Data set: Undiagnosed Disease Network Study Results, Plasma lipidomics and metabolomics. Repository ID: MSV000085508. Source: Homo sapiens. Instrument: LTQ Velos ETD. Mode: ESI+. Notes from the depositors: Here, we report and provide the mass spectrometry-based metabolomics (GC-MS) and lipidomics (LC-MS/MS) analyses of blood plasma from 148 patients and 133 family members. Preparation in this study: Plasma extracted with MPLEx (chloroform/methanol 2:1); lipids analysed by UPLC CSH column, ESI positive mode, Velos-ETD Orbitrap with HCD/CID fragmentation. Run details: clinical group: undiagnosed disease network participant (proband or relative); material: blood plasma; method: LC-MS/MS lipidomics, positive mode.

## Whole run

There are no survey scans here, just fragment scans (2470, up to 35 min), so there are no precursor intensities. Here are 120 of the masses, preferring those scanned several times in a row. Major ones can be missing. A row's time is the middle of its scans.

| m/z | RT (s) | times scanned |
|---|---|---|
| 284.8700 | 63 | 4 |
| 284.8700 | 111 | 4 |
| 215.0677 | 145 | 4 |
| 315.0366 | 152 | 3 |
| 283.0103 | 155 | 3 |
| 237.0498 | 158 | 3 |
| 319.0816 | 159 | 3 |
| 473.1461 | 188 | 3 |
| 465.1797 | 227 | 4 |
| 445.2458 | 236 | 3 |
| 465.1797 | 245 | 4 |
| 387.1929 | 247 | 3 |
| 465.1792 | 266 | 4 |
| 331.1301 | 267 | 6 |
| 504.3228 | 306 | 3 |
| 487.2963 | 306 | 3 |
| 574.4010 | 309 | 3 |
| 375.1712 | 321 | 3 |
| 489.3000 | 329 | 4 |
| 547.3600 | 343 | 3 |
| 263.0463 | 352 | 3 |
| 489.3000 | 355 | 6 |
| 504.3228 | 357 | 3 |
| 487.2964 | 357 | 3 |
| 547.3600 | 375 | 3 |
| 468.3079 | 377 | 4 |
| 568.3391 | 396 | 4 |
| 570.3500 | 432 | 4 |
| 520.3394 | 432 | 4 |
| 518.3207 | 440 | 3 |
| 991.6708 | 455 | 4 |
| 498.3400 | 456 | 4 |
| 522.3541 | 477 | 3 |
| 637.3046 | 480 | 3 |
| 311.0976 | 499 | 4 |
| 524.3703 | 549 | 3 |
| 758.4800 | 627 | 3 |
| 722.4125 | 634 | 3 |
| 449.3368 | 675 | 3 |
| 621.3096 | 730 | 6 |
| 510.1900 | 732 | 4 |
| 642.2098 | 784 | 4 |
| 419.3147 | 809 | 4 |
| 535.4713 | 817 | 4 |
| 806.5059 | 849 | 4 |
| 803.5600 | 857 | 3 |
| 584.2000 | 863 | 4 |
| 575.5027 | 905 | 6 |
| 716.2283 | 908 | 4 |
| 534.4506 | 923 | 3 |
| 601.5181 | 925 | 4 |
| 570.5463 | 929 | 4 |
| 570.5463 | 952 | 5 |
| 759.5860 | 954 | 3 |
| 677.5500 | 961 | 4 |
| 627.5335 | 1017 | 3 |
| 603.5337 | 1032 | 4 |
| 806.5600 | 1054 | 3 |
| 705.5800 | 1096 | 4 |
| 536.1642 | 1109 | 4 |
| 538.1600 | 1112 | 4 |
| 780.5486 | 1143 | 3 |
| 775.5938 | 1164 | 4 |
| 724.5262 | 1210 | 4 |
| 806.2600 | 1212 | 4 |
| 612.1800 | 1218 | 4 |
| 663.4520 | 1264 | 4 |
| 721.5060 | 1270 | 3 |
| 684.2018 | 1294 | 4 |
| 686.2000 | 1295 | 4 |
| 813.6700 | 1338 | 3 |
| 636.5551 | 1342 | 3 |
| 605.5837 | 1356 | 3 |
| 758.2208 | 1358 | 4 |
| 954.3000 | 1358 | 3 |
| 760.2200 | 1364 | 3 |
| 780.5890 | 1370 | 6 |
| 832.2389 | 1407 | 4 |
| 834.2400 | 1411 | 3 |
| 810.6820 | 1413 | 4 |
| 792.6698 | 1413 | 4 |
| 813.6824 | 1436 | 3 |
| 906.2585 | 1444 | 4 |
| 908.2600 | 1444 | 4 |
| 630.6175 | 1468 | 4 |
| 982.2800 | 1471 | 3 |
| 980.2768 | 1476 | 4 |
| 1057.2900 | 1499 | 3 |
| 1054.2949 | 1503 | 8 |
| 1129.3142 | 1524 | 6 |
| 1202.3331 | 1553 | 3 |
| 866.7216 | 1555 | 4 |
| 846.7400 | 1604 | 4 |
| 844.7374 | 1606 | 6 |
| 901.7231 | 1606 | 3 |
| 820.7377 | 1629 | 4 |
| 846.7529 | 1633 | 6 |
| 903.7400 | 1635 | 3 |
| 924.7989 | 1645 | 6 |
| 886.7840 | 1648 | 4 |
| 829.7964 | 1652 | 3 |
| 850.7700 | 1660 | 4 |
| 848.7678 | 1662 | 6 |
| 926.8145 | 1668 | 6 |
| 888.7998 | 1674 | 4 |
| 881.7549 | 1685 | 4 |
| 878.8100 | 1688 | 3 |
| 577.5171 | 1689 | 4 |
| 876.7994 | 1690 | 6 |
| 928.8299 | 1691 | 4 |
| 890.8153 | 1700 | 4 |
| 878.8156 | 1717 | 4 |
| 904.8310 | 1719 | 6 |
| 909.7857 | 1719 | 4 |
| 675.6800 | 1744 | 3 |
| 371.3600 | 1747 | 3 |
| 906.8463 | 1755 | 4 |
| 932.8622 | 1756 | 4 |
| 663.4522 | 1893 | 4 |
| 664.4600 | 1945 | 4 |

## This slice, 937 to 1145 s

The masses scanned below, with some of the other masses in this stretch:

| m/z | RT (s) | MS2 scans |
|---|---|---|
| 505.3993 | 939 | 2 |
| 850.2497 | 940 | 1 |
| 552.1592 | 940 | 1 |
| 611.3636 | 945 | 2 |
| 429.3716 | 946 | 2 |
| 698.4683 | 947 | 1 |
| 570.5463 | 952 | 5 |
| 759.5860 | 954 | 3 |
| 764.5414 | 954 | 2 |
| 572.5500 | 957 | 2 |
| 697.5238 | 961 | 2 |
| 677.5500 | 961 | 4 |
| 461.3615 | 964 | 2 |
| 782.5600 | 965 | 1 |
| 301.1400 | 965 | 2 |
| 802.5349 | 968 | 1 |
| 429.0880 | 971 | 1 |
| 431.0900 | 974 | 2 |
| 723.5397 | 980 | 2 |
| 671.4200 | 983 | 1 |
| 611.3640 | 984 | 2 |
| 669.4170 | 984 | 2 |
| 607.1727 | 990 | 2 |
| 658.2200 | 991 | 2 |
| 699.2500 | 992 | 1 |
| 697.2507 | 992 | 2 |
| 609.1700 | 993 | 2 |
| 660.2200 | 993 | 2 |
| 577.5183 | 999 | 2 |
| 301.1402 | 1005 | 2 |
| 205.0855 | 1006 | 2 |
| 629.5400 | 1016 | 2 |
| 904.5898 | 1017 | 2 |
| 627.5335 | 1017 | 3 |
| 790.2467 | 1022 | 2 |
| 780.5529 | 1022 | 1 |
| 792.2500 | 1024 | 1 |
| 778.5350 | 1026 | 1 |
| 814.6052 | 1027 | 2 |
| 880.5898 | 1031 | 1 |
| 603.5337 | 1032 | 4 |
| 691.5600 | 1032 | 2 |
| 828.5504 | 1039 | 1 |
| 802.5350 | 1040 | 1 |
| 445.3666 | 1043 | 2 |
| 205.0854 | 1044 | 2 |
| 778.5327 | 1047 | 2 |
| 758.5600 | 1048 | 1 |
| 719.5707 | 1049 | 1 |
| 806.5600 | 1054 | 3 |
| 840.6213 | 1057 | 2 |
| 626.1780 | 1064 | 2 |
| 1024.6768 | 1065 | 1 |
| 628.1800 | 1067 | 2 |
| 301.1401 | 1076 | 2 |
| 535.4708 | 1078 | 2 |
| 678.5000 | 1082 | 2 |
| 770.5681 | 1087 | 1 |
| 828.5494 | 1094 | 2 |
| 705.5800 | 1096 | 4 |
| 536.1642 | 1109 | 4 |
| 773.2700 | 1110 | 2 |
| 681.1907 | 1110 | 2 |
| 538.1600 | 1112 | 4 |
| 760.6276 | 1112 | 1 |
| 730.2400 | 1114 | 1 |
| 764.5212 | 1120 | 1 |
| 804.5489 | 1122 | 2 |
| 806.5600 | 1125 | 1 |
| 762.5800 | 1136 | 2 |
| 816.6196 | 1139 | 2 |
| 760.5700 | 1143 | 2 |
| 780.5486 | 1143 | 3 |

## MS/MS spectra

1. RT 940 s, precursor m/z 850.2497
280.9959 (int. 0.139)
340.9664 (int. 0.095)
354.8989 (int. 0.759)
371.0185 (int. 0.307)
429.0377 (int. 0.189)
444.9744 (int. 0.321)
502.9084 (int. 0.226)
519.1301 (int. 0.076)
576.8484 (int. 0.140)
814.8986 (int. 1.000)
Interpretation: Reads as siloxane background ion. This scan alone may not settle the call. Estimated probability 0.93.

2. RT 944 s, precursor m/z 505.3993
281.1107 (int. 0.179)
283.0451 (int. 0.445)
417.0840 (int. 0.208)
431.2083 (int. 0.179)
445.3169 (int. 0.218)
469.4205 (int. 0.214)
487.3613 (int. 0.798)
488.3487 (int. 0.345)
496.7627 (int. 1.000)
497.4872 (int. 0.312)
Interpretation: Ion formula probably C30H53N2O4+. This scan alone may not settle the call. Some main peaks are unassigned, so the spectrum may be mixed.

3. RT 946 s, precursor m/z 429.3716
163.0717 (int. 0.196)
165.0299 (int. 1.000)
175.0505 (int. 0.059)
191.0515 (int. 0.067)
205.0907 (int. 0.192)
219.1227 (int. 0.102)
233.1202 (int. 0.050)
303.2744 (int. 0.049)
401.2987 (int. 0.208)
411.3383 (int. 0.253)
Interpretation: Ion formula C29H49O2+; adduct and structure open. This scan alone may not settle the call. Some main peaks are unassigned, so the spectrum may be mixed.

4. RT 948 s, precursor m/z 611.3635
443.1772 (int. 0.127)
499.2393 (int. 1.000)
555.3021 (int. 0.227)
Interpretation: Ion formula probably C40H52O3P+. Estimated probability 0.66. Likely class: Benzene and substituted derivatives.
Peak assignments:
443.1772 = C28H28O3P+
499.2393 = C32H36O3P+
555.3021 = C36H44O3P+ loss of C4H8
Structure candidates for C40H51O3P [M+H]+, most likely first:
CC(C)(C)c1ccc(OP(Oc2ccc(-c3ccccc3)cc2)Oc2ccc(C(C)(C)C)cc2C(C)(C)C)c(C(C)(C)C)c1 (in silico) (0.10)
not listed (0.90)

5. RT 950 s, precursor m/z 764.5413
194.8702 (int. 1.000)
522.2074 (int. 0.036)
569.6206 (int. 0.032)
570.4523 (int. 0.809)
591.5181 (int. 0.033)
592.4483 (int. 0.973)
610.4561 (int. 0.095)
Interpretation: Ion formula probably C40H79NO10P+. This scan alone may not settle the call.

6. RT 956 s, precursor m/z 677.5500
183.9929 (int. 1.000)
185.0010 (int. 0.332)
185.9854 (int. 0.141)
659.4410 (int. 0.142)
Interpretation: Reads as inorganic or metal-containing ion. This scan alone may not settle the call. Estimated probability 0.77.

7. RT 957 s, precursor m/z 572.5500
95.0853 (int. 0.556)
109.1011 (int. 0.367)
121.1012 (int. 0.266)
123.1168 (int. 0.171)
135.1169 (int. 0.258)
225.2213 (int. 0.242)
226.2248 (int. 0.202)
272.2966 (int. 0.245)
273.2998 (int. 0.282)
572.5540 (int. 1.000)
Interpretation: Low-mass fragments fit 135.1169 C10H15+, 123.1168 C9H15+, 121.1012 C9H13+, 109.1011 C8H13+, 95.0853 C7H11+. No formula scored well. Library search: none.

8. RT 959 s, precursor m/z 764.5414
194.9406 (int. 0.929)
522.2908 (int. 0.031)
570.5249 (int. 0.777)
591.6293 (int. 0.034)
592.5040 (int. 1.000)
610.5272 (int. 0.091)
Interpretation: Ion formula probably C40H79NO10P+. This scan alone may not settle the call. Estimated probability 0.71.
Peak assignments:
570.5249 = C38H68NO2+
592.5040 = C37H68O5+•

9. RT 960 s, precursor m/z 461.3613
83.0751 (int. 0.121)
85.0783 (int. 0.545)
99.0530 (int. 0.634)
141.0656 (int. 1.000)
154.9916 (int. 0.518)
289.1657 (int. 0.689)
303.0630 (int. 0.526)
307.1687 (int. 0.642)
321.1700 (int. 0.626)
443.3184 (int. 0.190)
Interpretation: Ion formula probably C29H49O4+. This scan alone may not settle the call. Some main peaks are unassigned, so the spectrum may be mixed.

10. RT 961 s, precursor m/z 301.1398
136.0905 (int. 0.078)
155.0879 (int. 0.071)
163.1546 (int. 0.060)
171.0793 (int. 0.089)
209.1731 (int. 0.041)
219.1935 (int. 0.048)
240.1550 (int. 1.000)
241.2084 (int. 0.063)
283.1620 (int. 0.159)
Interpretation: Ion formula probably C16H22NaO4+. This ion alone may not settle the call.

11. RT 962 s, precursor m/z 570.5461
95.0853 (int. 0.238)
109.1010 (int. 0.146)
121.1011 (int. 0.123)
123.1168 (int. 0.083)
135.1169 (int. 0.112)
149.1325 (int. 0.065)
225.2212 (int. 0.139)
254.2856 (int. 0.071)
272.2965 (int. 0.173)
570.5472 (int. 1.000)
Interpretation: Low-mass fragments fit 149.1325 C11H17+, 135.1169 C10H15+, 123.1168 C9H15+, 121.1011 C9H13+, 109.1010 C8H13+, 95.0853 C7H11+. No formula scored well. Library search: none.

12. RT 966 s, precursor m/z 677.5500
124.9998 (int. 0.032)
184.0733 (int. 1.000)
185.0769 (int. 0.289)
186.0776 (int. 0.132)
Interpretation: Reads as inorganic or metal-containing ion. This scan alone may not settle the call. Estimated probability 0.78.

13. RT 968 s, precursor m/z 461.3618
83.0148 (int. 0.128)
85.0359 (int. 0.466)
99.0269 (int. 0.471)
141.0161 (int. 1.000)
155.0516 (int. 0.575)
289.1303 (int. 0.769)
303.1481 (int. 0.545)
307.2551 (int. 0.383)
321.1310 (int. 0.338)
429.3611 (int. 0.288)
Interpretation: Ion formula probably C29H49O4+. This scan alone may not settle the call. Some main peaks are unassigned, so the spectrum may be mixed.

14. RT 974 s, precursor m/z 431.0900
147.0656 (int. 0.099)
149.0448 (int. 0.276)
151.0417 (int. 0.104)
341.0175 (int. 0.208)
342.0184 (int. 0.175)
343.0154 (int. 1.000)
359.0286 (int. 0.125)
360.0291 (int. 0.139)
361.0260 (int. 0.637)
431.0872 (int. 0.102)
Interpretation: Reads as inorganic or metal-containing ion. This scan alone may not settle the call. Estimated probability 0.78.

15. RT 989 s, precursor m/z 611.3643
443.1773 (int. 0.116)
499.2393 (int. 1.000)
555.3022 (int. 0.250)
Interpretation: Ion formula probably C40H52O3P+. Estimated probability 0.66. Likely class: Benzene and substituted derivatives.
Peak assignments:
443.1773 = C28H28O3P+
499.2393 = C32H36O3P+
555.3022 = C36H44O3P+ loss of C4H8
Structure candidates for C40H51O3P [M+H]+, most likely first:
CC(C)(C)c1ccc(OP(Oc2ccc(-c3ccccc3)cc2)Oc2ccc(C(C)(C)C)cc2C(C)(C)C)c(C(C)(C)C)c1 (in silico) (0.10)
not listed (0.90)

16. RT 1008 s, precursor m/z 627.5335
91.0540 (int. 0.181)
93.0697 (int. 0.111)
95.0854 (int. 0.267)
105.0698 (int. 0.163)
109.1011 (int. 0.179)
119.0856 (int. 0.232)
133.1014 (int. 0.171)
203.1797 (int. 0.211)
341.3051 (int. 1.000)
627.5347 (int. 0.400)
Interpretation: Ion formula probably C41H71O4+.
Peak assignments:
91.0540 = C7H7+
93.0697 = C7H9+
95.0854 = C7H11+
105.0698 = C8H9+
109.1011 = C8H13+
119.0856 = C9H11+
133.1014 = C10H13+
203.1797 = C15H23+
341.3051 = C21H41O3+
627.5347 = C41H71O4+ (precursor)

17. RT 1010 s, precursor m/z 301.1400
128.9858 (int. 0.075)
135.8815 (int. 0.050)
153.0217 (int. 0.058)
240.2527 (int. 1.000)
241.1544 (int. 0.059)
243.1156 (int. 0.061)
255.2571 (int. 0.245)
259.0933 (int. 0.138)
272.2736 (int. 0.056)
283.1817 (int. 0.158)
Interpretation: Ion formula C16H22NaO4+; adduct and structure open. This ion alone may not settle the call.

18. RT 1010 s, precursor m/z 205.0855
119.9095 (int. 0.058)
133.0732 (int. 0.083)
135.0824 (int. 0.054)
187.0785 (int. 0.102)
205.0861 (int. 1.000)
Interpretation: Ion formula probably C12H13O3+. This scan alone may not settle the call.

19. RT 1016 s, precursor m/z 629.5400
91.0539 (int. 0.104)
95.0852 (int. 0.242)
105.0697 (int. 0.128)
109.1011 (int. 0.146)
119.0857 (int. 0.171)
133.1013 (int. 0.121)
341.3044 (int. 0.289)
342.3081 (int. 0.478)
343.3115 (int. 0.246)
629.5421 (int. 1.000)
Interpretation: Ion formula probably C41H71O4+. Estimated probability 0.86. Likely class: Glycerolipids. What was isolated is the M+2 isotope of that ion.

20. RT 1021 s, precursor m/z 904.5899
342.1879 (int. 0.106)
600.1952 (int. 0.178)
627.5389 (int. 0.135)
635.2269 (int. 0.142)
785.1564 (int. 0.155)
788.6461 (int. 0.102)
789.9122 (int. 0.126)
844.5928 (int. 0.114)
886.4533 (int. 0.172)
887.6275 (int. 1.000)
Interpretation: Ion formula probably C47H87NO13P+. Some main peaks are unassigned, so the spectrum may be mixed.

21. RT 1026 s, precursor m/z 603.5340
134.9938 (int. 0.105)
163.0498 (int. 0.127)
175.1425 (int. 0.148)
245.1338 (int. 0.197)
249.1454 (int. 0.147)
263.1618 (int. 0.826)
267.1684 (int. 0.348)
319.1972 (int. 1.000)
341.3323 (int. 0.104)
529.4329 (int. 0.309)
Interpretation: Ion formula C39H71O4+; adduct and structure open. This scan alone may not settle the call.

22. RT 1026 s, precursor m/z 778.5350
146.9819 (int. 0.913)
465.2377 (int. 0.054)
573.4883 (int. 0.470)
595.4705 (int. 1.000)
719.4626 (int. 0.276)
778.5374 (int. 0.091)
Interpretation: Ion formula probably C42H78NNaO8P+. Estimated probability 0.51. Likely class: Glycerophospholipids.
Peak assignments:
146.9819 = C2H5NaO4P+
465.2377 = C23H39NaO6P+
573.4883 = C37H65O4+
719.4626 = C39H69NaO8P+ loss of C3H9N
778.5374 = C42H78NNaO8P+ (precursor)

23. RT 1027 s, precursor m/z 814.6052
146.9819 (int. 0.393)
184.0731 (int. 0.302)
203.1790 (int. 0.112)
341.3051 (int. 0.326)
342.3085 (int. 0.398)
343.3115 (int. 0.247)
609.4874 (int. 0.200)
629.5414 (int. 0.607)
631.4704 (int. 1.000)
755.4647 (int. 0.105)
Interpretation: No formula scored well. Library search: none.

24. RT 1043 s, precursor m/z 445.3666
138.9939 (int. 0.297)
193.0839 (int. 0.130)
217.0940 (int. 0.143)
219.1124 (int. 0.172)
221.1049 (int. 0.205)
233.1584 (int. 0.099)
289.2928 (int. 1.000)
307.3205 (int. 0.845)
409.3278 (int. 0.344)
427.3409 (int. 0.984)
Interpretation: Ion formula probably C29H49O3+. This scan alone may not settle the call. Some main peaks are unassigned, so the spectrum may be mixed.

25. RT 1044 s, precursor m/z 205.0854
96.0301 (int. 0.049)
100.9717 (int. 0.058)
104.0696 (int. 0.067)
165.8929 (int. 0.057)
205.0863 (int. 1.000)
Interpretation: Ion formula probably C12H13O3+. This scan alone may not settle the call.

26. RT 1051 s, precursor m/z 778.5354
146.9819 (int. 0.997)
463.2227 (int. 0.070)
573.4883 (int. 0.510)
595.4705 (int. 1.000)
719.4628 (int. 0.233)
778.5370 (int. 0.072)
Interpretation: Ion formula probably C42H78NNaO8P+. Estimated probability 0.51. Likely class: Glycerophospholipids.
Peak assignments:
146.9819 = C2H5NaO4P+
463.2227 = C23H37NaO6P+
573.4883 = C37H65O4+
719.4628 = C39H69NaO8P+ loss of C3H9N
778.5370 = C42H78NNaO8P+ (precursor)

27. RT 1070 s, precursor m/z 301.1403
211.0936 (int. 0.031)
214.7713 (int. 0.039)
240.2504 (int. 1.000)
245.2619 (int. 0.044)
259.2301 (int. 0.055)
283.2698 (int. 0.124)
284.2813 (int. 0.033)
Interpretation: Ion formula probably C16H22NaO4+. This scan alone may not settle the call.

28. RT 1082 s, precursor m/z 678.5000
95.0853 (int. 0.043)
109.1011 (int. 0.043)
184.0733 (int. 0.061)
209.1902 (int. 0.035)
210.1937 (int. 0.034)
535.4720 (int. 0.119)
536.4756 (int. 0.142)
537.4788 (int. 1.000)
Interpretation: Ion formula probably C44H69ClNO2+. This scan alone may not settle the call.

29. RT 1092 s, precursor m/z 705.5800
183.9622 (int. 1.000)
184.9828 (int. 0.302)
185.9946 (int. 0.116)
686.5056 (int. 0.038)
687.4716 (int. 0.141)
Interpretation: Ion formula probably C40H82O7P+. This scan alone may not settle the call.

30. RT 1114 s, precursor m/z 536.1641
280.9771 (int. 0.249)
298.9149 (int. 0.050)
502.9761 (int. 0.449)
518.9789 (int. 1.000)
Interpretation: Reads as siloxane background ion. This scan alone may not settle the call. Estimated probability 0.93.

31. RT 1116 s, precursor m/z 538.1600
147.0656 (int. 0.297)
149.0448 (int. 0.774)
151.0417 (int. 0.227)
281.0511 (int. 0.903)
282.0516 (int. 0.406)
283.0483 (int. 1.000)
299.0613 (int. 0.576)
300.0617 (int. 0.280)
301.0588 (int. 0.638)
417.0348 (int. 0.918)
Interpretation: Low-mass fragments fit 149.0448 C5H9O5+, 147.0656 C6H11O4+. No formula scored well. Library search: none.

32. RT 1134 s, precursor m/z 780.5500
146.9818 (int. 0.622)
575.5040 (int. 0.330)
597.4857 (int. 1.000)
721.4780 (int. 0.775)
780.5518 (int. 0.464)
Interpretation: C42H80NNaO8P+; most likely C42H80NO8P as [M+Na]+. No structure assigned. Estimated probability 0.83. Likely class: Glycerophospholipids.
Peak assignments:
146.9818 = C2H5NaO4P+
575.5040 = C37H67O4+
721.4780 = C39H71NaO8P+ loss of C3H9N
780.5518 = C42H80NNaO8P+ (precursor)

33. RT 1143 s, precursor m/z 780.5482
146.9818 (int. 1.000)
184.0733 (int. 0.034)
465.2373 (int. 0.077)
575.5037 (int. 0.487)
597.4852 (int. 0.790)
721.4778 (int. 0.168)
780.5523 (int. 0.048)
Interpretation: C42H80NNaO8P+; most likely C42H80NO8P as [M+Na]+. No structure assigned. Estimated probability 0.83. Likely class: Glycerophospholipids.
Peak assignments:
146.9818 = C2H5NaO4P+
465.2373 = C23H39NaO6P+
575.5037 = C37H67O4+
721.4778 = C39H71NaO8P+ loss of C3H9N
780.5523 = C42H80NNaO8P+ (precursor)

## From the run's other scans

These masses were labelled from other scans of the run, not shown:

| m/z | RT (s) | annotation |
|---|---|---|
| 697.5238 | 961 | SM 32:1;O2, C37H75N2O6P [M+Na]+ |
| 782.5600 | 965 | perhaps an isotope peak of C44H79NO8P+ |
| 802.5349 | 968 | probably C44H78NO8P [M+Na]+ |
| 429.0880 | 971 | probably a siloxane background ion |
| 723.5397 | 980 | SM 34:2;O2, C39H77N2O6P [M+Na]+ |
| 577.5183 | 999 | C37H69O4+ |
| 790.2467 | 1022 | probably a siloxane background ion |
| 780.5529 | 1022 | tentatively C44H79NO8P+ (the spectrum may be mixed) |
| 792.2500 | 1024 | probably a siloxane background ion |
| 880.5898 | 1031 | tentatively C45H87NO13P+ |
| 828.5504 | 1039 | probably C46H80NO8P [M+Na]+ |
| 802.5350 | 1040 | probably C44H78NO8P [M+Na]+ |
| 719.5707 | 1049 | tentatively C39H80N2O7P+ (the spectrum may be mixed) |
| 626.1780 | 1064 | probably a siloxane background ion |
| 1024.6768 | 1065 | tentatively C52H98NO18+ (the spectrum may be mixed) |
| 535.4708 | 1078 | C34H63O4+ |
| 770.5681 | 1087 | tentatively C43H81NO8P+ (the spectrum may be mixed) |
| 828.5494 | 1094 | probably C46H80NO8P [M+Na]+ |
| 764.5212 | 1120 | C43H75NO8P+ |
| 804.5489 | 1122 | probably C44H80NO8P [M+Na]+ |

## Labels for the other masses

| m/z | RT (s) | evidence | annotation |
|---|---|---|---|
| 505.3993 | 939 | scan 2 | tentatively C30H53N2O4+ (the spectrum may be mixed) |
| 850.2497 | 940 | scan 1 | probably a siloxane background ion |
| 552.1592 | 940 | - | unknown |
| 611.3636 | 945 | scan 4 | tentatively C40H52O3P+ |
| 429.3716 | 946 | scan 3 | probably C29H49O2+ (the spectrum may be mixed) |
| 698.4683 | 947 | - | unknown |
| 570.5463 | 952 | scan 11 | unknown |
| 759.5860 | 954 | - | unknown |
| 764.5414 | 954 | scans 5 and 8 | tentatively C40H79NO10P+ |
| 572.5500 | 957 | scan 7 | unknown |
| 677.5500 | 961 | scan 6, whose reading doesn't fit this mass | unknown |
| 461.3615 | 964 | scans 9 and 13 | tentatively C29H49O4+ (the spectrum may be mixed) |
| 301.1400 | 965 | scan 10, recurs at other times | tentatively C16H22NaO4+ (perhaps background, or a peak's tail) |
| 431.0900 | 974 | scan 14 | probably an inorganic or metal-containing ion |
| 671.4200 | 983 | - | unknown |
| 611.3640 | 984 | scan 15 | tentatively C40H52O3P+ |
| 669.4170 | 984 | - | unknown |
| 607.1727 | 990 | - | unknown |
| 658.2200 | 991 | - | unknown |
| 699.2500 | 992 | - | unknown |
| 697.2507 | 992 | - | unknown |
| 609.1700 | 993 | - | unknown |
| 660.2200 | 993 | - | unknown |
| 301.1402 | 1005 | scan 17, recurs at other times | probably C16H22NaO4+ (perhaps background, or a peak's tail) |
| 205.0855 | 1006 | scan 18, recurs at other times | tentatively C12H13O3+ (perhaps background, or a peak's tail) |
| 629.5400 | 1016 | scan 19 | perhaps an isotope peak of C41H71O4+ |
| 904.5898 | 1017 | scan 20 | tentatively C47H87NO13P+ (the spectrum may be mixed) |
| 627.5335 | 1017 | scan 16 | tentatively C41H71O4+ |
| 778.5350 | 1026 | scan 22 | tentatively C42H78NNaO8P+ |
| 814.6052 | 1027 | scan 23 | unknown |
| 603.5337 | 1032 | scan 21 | probably C39H71O4+ |
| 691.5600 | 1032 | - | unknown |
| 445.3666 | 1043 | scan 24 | tentatively C29H49O3+ (the spectrum may be mixed) |
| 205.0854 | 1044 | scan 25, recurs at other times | tentatively C12H13O3+ (perhaps background, or a peak's tail) |
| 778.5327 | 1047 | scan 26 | tentatively C42H78NNaO8P+ |
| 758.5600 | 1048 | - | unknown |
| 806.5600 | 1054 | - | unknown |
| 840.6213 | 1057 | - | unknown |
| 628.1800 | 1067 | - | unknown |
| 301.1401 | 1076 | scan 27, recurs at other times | tentatively C16H22NaO4+ (perhaps background, or a peak's tail) |
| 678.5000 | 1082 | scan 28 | tentatively C44H69ClNO2+ |
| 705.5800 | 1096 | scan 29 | tentatively C40H82O7P+ |
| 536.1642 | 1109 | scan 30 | probably a siloxane background ion |
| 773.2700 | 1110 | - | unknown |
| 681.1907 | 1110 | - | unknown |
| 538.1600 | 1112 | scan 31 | unknown |
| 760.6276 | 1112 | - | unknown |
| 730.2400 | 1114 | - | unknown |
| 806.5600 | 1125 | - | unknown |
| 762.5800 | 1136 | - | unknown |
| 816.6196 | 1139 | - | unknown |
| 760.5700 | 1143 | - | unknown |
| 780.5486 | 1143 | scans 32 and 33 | probably C42H80NO8P [M+Na]+ |